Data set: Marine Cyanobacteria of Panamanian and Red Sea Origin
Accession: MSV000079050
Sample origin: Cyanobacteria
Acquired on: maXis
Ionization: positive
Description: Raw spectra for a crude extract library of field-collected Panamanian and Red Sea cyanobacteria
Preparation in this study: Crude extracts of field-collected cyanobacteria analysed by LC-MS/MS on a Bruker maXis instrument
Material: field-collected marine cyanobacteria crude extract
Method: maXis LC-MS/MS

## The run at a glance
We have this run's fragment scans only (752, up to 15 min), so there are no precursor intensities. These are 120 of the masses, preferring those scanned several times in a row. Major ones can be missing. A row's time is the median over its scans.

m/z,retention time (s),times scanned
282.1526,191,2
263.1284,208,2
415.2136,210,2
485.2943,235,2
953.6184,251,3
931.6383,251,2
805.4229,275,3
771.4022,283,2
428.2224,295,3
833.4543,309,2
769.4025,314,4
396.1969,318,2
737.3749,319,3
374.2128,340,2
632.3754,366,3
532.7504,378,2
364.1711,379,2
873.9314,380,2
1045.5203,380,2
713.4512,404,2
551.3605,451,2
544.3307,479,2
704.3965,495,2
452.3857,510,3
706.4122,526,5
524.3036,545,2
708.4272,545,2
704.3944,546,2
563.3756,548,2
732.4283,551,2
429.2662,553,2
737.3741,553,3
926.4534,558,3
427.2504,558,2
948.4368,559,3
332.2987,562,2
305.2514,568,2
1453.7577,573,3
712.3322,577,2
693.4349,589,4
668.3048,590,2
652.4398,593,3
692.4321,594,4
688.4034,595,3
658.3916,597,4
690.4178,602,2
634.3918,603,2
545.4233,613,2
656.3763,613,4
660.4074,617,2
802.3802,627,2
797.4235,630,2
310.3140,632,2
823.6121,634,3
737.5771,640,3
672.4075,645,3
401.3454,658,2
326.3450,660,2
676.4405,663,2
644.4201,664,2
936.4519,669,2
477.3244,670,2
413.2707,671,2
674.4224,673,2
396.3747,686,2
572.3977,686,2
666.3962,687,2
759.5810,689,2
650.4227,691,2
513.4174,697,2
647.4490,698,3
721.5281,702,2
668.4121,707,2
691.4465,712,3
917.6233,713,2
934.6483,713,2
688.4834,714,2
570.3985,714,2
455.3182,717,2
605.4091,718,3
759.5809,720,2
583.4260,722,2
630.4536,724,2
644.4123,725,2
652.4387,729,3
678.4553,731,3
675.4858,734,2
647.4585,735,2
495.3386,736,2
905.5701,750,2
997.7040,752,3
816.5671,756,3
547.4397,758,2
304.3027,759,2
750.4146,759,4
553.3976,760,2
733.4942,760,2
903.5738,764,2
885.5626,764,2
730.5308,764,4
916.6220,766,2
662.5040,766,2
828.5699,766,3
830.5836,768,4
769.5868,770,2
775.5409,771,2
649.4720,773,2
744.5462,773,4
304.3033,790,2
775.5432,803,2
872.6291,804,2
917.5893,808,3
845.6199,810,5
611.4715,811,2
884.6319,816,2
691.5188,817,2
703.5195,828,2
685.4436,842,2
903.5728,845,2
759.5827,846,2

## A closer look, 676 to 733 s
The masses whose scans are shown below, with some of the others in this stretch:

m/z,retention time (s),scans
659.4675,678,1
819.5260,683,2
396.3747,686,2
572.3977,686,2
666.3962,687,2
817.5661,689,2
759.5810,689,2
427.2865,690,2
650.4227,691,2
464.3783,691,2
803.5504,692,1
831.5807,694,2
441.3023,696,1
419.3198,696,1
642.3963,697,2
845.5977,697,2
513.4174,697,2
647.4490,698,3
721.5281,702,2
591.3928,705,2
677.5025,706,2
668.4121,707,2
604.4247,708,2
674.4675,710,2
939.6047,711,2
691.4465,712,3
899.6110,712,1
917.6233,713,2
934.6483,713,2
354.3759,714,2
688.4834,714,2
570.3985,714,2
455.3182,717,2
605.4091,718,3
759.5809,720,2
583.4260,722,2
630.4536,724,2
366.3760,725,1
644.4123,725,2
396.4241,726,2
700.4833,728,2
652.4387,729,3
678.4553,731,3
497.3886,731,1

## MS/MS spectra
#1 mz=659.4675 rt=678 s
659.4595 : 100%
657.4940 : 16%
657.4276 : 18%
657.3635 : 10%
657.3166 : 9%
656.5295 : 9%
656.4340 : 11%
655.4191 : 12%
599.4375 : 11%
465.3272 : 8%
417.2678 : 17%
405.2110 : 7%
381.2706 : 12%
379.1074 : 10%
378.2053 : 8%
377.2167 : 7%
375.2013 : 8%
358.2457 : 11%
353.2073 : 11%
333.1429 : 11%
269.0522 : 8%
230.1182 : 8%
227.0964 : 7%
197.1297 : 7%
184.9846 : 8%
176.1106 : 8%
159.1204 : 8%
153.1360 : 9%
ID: Best ion formula, uncertain: C36H64N2NaO7+. A better scan would help confirm this.
Fragment ions: m/z 659.4595 precursor; m/z 599.4375 C34H60N2NaO5+ loss of C2H4O2; m/z 230.1182 C14H16NO2+; m/z 153.1360 C7H18N2Na+

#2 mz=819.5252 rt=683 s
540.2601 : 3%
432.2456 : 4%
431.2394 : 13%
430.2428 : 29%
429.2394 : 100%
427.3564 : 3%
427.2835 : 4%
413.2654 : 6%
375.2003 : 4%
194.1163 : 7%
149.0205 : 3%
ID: Best ion formula, uncertain: C44H76NaO12+. A better scan would help confirm this.

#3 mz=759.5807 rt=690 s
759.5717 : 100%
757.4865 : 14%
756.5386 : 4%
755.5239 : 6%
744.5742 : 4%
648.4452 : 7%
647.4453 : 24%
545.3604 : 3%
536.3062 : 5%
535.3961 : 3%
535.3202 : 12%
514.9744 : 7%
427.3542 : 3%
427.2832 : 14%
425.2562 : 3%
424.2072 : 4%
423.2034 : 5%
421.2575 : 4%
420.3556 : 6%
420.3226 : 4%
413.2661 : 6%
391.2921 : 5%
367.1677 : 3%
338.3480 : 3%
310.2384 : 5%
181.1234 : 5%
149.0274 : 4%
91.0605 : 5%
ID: Best ion formula, uncertain: C44H80NaO8+. A better scan would help confirm this.
Fragment ions: m/z 759.5717 precursor; m/z 647.4453 C36H64NaO8+ loss of C8H16; m/z 535.3202 C28H48NaO8+; m/z 427.2832 C25H40NaO4+; m/z 423.2034 C20H32NaO8+; m/z 181.1234 C11H17O2+
Candidates for C22H40O4 [2M+Na]+, with the chance of each: 7% dioctyl hex-3-enedioate, CCCCCCCCOC(=O)CC=CCC(=O)OCCCCCCCC; 3% dioctyl (Z)-2,3-dimethylbut-2-enedioate, CCCCCCCCOC(=O)C(C)=C(C)C(=O)OCCCCCCCC; 90% none of these

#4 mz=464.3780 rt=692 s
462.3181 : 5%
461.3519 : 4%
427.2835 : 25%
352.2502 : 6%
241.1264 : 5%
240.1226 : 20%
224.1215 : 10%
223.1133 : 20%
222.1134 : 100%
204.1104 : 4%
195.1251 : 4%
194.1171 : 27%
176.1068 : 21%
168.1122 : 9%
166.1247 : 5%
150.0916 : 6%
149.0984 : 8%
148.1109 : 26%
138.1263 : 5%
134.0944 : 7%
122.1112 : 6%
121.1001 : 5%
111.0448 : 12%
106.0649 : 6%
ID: Best ion formula, uncertain: C28H50NO4+. A better scan would help confirm this.
Fragment ions: m/z 352.2502 C20H34NO4+ loss of C8H16; m/z 240.1226 C12H18NO4+; m/z 223.1133 C16H15O+; m/z 222.1134 C12H16NO3+; m/z 194.1171 C11H16NO2+; m/z 176.1068 C11H14NO+; m/z 150.0916 C9H12NO+; m/z 148.1109 C10H14N+; m/z 138.1263 C9H16N+; m/z 121.1001 C9H13+; m/z 111.0448 C6H7O2+; m/z 106.0649 C7H8N+

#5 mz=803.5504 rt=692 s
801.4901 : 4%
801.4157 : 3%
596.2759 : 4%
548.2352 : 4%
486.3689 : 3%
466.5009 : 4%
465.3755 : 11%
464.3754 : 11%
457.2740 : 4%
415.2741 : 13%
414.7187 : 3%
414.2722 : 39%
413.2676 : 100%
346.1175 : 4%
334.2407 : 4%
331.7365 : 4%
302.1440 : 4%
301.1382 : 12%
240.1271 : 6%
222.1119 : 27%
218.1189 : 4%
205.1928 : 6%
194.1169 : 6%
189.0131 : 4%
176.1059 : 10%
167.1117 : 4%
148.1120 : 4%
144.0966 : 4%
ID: Best ion formula, uncertain: C48H76NaO8+.
Fragment ions: m/z 301.1382 C16H22NaO4+

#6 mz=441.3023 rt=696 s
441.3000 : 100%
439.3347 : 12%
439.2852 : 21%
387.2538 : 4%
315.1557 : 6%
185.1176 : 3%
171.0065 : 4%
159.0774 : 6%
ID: The ion is C26H42NaO4+. This ion alone may not settle the call.

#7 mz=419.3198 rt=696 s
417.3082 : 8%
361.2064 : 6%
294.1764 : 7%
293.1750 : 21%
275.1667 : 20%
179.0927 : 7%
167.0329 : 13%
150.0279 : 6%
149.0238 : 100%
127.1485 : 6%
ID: Likely Diisononyl phthalate, CC(C)CCCCCCOC(=O)c1ccccc1C(=O)OCCCCCCC(C)C or a close isomer (C26H42O4, [M+H]+).
Fragment ions: m/z 293.1750 C17H25O4+ loss of C9H18; m/z 275.1667 C17H23O3+ loss of C9H20O; m/z 167.0329 C8H7O4+; m/z 149.0238 C8H5O3+; m/z 127.1485 C9H19+

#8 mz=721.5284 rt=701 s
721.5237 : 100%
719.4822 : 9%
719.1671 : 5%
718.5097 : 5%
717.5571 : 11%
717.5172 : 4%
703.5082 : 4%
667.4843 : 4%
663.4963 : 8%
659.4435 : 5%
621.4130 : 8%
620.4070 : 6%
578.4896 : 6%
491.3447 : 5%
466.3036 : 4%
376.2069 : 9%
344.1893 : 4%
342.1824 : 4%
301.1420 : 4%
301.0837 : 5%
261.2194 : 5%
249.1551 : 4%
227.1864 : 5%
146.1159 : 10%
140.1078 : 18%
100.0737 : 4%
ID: Best ion formula, uncertain: C40H74NaO9+. This ion alone may not settle the call.

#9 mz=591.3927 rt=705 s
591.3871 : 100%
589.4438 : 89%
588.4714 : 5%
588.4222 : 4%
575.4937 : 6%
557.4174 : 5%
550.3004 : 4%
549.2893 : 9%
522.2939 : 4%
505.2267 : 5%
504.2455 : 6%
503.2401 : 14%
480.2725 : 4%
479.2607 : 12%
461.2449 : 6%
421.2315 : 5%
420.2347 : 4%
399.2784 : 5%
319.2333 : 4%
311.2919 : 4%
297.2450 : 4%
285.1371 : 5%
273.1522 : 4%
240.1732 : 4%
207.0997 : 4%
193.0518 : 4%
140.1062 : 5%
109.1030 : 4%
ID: Best ion formula, uncertain: C32H56NaO8+. A better scan would help confirm this.

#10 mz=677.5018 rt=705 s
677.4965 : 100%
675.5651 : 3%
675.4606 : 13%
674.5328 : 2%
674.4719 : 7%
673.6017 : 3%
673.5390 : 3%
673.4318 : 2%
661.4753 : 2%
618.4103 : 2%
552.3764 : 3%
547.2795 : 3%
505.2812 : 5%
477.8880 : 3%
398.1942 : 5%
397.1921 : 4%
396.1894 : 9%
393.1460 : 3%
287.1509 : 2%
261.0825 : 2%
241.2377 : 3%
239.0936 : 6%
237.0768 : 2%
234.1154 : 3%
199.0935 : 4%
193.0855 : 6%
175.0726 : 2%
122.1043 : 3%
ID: Best ion formula, uncertain: C38H70NaO8+. This ion alone may not settle the call.

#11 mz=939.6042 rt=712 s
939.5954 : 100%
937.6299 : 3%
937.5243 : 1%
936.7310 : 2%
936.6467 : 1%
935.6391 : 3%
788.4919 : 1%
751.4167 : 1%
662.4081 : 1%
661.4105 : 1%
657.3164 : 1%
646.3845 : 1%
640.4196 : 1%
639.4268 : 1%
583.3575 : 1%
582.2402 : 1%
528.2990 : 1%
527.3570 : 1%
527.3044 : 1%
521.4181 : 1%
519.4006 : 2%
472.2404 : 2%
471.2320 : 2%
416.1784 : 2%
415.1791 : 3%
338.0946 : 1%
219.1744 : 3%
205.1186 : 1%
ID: Ion C56H84NaO10+, likely [M+Na]+ of C56H84O10; structure open. A better scan would help confirm this.
Fragment ions: m/z 939.5954 precursor; m/z 751.4167 C45H60NaO8+ loss of C11H24O2; m/z 415.1791 C23H27O7+; m/z 205.1186 C11H18NaO2+
Candidates for C56H84O10 [M+Na]+, with the chance of each: 31% CC(C)(C)c1cc(CCC(=O)OCC(CO)(COC(=O)CCc2cc(C(C)(C)C)c(O)c(C(C)(C)C)c2)COC(=O)CCc2cc(C(C)(C)C)c(O)c(C(C)(C)C)c2)cc(C(C)(C)C)c1O; 5% COCC(COC(=O)CCc1cc(C(C)C)c(O)c(C(C)(C)C)c1)(COC(=O)CCc1cc(C(C)(C)C)c(O)c(C(C)(C)C)c1)COC(=O)CCc1cc(C(C)(C)C)c(O)c(C(C)(C)C)c1; 64% none of these

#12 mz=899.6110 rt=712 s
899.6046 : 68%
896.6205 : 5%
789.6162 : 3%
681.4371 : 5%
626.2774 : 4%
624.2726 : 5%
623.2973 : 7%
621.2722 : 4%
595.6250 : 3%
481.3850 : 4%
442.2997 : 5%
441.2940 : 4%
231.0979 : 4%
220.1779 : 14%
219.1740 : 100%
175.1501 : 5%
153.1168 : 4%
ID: Best ion formula, uncertain: C56H83O9+.
Fragment ions: m/z 899.6046 precursor; m/z 681.4371 C41H61O8+; m/z 219.1740 C15H23O+; m/z 175.1501 C13H19+
Candidates for C56H84O10 [M+H-H2O]+, with the chance of each: 32% CC(C)(C)c1cc(CCC(=O)OCC(CO)(COC(=O)CCc2cc(C(C)(C)C)c(O)c(C(C)(C)C)c2)COC(=O)CCc2cc(C(C)(C)C)c(O)c(C(C)(C)C)c2)cc(C(C)(C)C)c1O; 68% none of these

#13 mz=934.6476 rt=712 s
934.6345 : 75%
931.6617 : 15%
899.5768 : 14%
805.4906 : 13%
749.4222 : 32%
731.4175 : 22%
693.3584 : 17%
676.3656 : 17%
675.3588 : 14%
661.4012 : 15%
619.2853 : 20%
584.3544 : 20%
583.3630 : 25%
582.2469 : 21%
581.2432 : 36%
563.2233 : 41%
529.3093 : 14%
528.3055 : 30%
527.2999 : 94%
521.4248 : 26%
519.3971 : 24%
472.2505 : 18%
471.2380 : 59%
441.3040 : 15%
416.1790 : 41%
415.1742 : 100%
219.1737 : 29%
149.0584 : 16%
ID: Comes out with scan 11, and the two masses fit one molecule, C56H84O10, as [M+Na]+ there and [M+NH4]+ here. So this ion is probably C56H88NO10+.
Fragment ions: m/z 934.6345 precursor; m/z 805.4906 C48H69O10+ loss of C8H19N; m/z 749.4222 C44H61O10+ loss of C12H27N; m/z 693.3584 C40H53O10+; m/z 661.4012 C37H57O10+; m/z 584.3544 C34H50NO7+; m/z 583.3630 C35H51O7+; m/z 581.2432 C32H37O10+; m/z 527.2999 C31H43O7+; m/z 521.4248 C32H57O5+; m/z 519.3971 C39H51+; m/z 471.2380 C27H35O7+; m/z 219.1737 C15H23O+; m/z 149.0584 C9H9O2+

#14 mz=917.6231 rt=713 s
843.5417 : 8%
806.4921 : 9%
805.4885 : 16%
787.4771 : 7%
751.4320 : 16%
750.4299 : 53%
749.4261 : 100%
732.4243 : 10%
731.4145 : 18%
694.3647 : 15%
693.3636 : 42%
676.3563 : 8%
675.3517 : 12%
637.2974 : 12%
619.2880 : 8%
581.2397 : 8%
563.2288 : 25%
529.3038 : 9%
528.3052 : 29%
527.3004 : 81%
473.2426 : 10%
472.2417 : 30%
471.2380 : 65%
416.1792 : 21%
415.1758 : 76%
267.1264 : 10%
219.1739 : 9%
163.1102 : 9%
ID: Comes out with scan 11, and together they fit one molecule, C56H84O10, as [M+Na]+ there and [M+H]+ here. Tentatively CC(C)(C)c1cc(CCC(=O)OCC(CO)(COC(=O)CCc2cc(C(C)(C)C)c(O)c(C(C)(C)C)c2)COC(=O)CCc2cc(C(C)(C)C)c(O)c(C(C)(C)C)c2)cc(C(C)(C)C)c1O (C56H84O10, [M+H]+).
Fragment ions: m/z 843.5417 C52H75O9+ loss of C4H10O; m/z 805.4885 C48H69O10+ loss of C8H16; m/z 787.4771 C48H67O9+ loss of C8H18O; m/z 749.4261 C44H61O10+ loss of C12H24; m/z 731.4145 C44H59O9+ loss of C12H26O; m/z 693.3636 C40H53O10+; m/z 675.3517 C40H51O9+; m/z 637.2974 C36H45O10+; m/z 619.2880 C36H43O9+; m/z 581.2397 C32H37O10+; m/z 563.2288 C32H35O9+; m/z 527.3004 C31H43O7+; m/z 471.2380 C27H35O7+; m/z 415.1758 C23H27O7+; m/z 219.1739 C15H23O+; m/z 163.1102 C11H15O+
Candidates for C56H84O10 [M+H]+, with the chance of each: 66% CC(C)(C)c1cc(CCC(=O)OCC(CO)(COC(=O)CCc2cc(C(C)(C)C)c(O)c(C(C)(C)C)c2)COC(=O)CCc2cc(C(C)(C)C)c(O)c(C(C)(C)C)c2)cc(C(C)(C)C)c1O; 34% none of these

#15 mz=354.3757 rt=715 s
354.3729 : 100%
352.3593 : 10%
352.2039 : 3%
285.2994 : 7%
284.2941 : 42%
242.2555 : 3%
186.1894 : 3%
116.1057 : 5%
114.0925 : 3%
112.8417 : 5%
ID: Ion C23H48NO+, likely [M+H]+ of C23H47NO; structure open.
Fragment ions: m/z 354.3729 precursor; m/z 284.2941 C18H38NO+ loss of C5H10; m/z 116.1057 C6H14NO+; m/z 114.0925 C6H12NO+
Candidates for C23H47NO [M+H]+, with the chance of each: 12% amylamine-C18:0, CCCCCCCCCCCCCCCCCC(=O)NCCCCC; 6% N-(3-methylbutyl)octadecanamide, CCCCCCCCCCCCCCCCCC(=O)NCCC(C)C; 82% none of these

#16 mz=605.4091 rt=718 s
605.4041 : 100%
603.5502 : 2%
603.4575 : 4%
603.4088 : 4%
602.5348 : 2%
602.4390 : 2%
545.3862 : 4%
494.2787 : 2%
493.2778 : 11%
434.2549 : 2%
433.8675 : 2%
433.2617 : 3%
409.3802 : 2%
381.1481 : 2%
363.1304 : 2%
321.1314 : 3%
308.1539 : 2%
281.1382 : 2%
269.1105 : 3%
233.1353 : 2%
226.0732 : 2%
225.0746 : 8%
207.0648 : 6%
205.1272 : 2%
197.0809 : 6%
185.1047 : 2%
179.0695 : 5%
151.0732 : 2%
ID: Best ion formula, uncertain: C33H58NaO8+. A better scan would help confirm this.
Fragment ions: m/z 605.4041 precursor; m/z 493.2778 C25H42NaO8+ loss of C8H16; m/z 381.1481 C17H26NaO8+; m/z 233.1353 C18H17+; m/z 197.0809 C10H13O4+; m/z 151.0732 C7H12NaO2+

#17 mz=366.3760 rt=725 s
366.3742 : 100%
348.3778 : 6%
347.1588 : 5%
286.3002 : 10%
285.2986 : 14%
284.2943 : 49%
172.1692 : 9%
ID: Ion C24H48NO+, likely [M+H]+ of C24H47NO; structure open.
Fragment ions: m/z 366.3742 precursor; m/z 284.2943 C18H38NO+ loss of C6H10; m/z 172.1692 C10H22NO+ loss of C14H26
Candidates for C24H47NO [M+H]+, with the chance of each: 48% N-cyclohexyloctadecanamide, CCCCCCCCCCCCCCCCCC(=O)NC1CCCCC1; 52% none of these

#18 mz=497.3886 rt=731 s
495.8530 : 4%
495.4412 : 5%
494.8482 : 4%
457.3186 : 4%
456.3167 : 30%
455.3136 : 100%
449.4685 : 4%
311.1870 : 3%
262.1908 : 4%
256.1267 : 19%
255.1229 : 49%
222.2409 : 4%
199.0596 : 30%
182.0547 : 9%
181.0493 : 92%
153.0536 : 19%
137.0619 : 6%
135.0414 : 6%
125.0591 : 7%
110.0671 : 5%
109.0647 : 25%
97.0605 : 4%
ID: Best ion formula, uncertain: C29H53O6+. A better scan would help confirm this.
Fragment ions: m/z 255.1229 C13H19O5+; m/z 199.0596 C9H11O5+; m/z 181.0493 C9H9O4+; m/z 153.0536 C8H9O3+; m/z 125.0591 C7H9O2+; m/z 109.0647 C7H9O+

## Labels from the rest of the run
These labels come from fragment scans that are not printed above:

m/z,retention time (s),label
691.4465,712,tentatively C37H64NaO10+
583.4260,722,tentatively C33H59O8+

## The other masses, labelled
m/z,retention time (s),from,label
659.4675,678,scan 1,tentatively C36H64N2NaO7+
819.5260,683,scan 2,tentatively C44H76NaO12+
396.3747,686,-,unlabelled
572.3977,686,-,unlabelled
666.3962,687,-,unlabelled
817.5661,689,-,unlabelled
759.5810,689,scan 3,tentatively C44H80NaO8+
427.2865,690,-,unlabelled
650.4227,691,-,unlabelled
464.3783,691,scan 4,tentatively C28H50NO4+
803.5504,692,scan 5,tentatively C48H76NaO8+
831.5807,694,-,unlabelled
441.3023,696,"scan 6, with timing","probably [M+Na]+ of the molecule that gives 419.3198 (likely Diisononyl phthalate or an isomer), usually a lab contaminant"
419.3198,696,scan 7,"likely Diisononyl phthalate or an isomer, C26H42O4 [M+H]+, usually a lab contaminant"
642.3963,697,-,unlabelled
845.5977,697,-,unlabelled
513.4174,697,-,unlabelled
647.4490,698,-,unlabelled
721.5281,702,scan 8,"tentatively C40H74NaO9+, in a PEG-type series, so probably a contaminant"
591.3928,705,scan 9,tentatively C32H56NaO8+
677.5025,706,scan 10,"tentatively C38H70NaO8+, in a PEG-type series, so probably a contaminant"
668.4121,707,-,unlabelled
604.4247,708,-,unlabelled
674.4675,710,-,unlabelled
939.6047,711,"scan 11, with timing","probably [M+Na]+ of the molecule that gives 917.6233 (C56H84O10), usually a lab contaminant"
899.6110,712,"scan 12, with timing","probably [M+H-H2O]+ of the molecule that gives 917.6233 (C56H84O10), usually a lab contaminant"
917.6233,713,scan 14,"tentatively CC(C)(C)c1cc(CCC(=O)OCC(CO)(COC(=O)CCc2cc(C(C)(C)C)c(O)c(C(C)(C)C)c2)COC(=O)CCc2cc(C(C)(C)C)c(O)c(C(C)(C)C)c2)cc(C(C)(C)C)c1O, C56H84O10 [M+H]+, usually a lab contaminant"
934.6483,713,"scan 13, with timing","probably [M+NH4]+ of the molecule that gives 917.6233 (C56H84O10), usually a lab contaminant"
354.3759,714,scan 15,probably C23H47NO [M+H]+
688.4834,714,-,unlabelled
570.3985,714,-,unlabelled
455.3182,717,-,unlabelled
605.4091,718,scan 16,tentatively C33H58NaO8+
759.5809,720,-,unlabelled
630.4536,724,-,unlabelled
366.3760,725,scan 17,probably C24H47NO [M+H]+
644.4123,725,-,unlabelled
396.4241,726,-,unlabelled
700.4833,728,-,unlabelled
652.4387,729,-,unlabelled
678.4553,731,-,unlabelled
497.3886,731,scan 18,tentatively C29H53O6+

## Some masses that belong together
- At 696 s, 2 masses probably come from one molecule, likely Diisononyl phthalate or an isomer (C26H42O4), usually a lab contaminant: 419.3198 [M+H]+ and 441.3023 [M+Na]+.
- At 713 s, 4 masses probably come from one molecule, tentatively CC(C)(C)c1cc(CCC(=O)OCC(CO)(COC(=O)CCc2cc(C(C)(C)C)c(O)c(C(C)(C)C)c2)COC(=O)CCc2cc(C(C)(C)C)c(O)c(C(C)(C)C)c2)cc(C(C)(C)C)c1O (C56H84O10), usually a lab contaminant: 917.6233 [M+H]+, 939.6047 [M+Na]+, 934.6483 [M+NH4]+ and 899.6110 [M+H-H2O]+.